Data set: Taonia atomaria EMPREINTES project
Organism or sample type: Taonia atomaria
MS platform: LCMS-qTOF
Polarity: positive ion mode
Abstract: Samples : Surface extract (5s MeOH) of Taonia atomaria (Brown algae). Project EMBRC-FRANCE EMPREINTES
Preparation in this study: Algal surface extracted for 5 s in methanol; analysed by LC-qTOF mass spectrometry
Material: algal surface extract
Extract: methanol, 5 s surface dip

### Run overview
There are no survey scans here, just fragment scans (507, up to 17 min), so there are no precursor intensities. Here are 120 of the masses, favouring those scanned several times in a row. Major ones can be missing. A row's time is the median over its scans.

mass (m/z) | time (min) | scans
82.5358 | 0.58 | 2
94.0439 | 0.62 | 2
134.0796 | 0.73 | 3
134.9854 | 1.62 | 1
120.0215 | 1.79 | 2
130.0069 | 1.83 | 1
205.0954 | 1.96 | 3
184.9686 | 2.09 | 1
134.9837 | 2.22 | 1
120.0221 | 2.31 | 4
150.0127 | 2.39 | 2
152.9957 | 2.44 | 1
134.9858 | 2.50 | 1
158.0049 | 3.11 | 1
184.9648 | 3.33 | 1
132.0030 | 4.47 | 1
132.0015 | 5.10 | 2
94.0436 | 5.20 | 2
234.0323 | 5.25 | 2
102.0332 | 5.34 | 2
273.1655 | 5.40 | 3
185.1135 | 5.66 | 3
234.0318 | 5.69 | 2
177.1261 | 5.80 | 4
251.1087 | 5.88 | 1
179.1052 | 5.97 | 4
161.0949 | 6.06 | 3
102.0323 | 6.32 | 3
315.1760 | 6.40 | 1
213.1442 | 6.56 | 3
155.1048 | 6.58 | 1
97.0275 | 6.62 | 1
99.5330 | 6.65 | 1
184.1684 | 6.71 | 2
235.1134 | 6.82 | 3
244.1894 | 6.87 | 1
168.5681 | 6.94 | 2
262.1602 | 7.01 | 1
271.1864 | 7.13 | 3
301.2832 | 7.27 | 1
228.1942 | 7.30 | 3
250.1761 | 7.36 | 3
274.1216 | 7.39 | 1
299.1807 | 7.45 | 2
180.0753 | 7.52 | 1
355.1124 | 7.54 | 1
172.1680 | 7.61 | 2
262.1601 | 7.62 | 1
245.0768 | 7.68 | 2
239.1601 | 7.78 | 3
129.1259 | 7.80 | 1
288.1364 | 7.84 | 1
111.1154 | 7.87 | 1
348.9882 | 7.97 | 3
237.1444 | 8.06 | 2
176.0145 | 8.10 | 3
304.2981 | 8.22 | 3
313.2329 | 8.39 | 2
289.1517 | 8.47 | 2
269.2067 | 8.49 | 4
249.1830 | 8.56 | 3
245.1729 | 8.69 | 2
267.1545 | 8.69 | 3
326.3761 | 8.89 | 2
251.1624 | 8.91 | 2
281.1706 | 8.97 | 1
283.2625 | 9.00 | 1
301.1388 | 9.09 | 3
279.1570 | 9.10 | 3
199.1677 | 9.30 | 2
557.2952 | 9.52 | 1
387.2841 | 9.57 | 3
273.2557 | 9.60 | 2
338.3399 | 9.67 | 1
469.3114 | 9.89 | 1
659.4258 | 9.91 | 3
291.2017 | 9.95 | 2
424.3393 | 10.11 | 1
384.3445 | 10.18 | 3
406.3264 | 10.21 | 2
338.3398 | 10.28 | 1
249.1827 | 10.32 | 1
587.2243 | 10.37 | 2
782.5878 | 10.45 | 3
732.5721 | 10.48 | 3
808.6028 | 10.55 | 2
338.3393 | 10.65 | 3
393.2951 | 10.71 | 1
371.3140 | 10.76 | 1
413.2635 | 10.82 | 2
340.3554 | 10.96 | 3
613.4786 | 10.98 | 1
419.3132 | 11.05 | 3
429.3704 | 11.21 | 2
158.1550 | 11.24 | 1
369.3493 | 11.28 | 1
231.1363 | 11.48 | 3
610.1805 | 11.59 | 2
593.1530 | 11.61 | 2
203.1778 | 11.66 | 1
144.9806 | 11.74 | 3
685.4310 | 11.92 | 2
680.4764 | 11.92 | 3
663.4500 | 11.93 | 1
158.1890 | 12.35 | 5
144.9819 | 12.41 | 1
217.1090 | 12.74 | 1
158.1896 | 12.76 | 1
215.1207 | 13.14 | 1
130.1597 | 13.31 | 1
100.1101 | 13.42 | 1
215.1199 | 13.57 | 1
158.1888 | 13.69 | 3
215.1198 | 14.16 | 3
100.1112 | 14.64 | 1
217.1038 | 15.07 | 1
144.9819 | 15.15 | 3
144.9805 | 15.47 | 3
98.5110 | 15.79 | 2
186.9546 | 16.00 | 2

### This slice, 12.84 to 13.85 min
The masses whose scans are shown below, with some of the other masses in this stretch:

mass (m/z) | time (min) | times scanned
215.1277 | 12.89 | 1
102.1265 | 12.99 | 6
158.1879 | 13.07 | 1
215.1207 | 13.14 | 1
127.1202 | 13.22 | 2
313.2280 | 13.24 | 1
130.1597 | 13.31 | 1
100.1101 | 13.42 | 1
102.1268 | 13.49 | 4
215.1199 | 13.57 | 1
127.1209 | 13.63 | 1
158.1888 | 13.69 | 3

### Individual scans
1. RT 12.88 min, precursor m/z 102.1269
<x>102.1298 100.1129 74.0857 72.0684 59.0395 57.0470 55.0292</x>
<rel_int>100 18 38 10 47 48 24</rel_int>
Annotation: By mass alone: 100.1129 C6H14N+. No formula scored well. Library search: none.

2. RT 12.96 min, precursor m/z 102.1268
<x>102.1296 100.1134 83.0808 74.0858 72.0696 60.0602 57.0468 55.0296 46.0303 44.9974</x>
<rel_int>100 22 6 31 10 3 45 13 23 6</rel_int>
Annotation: No formula scored well. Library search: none.

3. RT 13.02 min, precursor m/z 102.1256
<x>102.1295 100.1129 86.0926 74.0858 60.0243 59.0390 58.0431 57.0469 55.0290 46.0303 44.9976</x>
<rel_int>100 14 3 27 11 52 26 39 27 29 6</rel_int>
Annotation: No formula scored well. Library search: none.

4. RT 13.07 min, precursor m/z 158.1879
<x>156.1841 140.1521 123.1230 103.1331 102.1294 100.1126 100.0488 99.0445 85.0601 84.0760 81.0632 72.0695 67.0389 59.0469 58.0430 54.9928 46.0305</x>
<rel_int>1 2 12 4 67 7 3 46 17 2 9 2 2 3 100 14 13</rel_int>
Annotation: Tentative composition C10H24N+. Much of the strong signal is not assigned to this ion.

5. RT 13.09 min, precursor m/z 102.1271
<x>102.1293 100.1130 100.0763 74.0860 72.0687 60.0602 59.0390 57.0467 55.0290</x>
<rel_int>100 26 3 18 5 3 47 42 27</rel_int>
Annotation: Tentative composition C6H16N+. This scan alone may not settle the call. Much of the strong signal is not assigned to this ion.

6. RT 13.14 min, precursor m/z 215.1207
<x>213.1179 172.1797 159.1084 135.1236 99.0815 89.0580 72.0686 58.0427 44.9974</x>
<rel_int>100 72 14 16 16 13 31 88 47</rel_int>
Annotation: By mass alone: 99.0815 C6H11O+. No formula scored well. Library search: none.

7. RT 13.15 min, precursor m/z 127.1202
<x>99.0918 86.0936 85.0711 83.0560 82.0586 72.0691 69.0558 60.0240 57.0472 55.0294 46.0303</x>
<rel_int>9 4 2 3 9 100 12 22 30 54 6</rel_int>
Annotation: Ion C7H15N2+, likely [M+H]+ of C7H14N2; structure open.
Peak formulas, by exact mass: 99.0918 C5H11N2+; 55.0294 C2H3N2+

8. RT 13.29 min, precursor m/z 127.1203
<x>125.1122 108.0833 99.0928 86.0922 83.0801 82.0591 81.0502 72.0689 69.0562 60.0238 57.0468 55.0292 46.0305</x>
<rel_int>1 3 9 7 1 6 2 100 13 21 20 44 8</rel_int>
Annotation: Ion C7H15N2+, likely [M+H]+ of C7H14N2; structure open.
Peak formulas, by exact mass: 99.0928 C5H11N2+; 55.0292 C2H3N2+

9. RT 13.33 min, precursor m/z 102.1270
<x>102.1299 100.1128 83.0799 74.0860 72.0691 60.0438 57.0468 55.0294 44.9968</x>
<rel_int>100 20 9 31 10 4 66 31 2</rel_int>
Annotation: By mass alone: 100.1128 C6H14N+. No formula scored well. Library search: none.

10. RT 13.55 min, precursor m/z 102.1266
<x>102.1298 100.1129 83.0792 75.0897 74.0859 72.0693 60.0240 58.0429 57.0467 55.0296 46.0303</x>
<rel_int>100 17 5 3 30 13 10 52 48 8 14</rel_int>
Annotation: By mass alone: 100.1129 C6H14N+. No formula scored well. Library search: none.

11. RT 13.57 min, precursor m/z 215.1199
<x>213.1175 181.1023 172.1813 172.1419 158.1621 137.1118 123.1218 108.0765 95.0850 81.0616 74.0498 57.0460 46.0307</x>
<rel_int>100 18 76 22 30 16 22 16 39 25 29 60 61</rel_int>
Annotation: By mass alone: 57.0460 C2H5N2+. No formula scored well. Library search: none.

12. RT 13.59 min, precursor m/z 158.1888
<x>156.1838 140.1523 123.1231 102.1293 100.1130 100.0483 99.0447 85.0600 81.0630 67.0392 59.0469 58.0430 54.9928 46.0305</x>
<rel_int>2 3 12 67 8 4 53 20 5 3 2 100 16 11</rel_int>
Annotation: Tentative composition C10H24N+. Much of the strong signal is not assigned to this ion.

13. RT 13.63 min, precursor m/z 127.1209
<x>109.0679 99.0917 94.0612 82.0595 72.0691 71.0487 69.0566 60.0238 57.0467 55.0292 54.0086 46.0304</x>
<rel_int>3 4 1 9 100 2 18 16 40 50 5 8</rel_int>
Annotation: Ion C7H15N2+, likely [M+H]+ of C7H14N2; structure open.
Peak formulas, by exact mass: 55.0292 C2H3N2+

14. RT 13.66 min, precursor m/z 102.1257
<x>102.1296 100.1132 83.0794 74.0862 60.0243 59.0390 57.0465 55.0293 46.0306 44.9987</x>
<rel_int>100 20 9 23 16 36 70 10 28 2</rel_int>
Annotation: No formula scored well. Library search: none.

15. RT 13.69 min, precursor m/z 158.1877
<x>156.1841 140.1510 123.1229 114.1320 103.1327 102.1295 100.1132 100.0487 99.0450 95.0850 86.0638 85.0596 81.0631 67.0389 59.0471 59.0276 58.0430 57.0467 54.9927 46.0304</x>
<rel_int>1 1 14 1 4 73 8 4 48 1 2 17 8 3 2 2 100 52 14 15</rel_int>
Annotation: Tentative composition C10H24N+. Much of the strong signal is not assigned to this ion.

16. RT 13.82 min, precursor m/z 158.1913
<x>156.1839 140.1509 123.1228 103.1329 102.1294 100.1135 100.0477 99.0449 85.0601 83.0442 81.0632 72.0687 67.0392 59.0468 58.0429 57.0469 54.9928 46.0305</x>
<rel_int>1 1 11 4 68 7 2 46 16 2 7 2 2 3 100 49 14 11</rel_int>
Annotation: Precursor loses C4H8 to 102.1294. No formula scored well. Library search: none.

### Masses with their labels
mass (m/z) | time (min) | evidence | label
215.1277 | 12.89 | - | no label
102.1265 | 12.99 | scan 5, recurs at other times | tentatively C6H16N+ (the spectrum may be mixed) (perhaps background, or a peak's tail)
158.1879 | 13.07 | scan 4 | tentatively C10H24N+ (the spectrum may be mixed)
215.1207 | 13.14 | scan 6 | no label
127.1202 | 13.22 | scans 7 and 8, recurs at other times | probably C7H14N2 [M+H]+ (perhaps background, or a peak's tail)
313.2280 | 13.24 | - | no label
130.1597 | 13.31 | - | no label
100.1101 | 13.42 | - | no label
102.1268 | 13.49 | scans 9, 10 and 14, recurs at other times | no label (perhaps background, or a peak's tail)
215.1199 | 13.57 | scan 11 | no label
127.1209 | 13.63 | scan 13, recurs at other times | probably C7H14N2 [M+H]+ (perhaps background, or a peak's tail)
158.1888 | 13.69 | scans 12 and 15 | tentatively C10H24N+ (the spectrum may be mixed)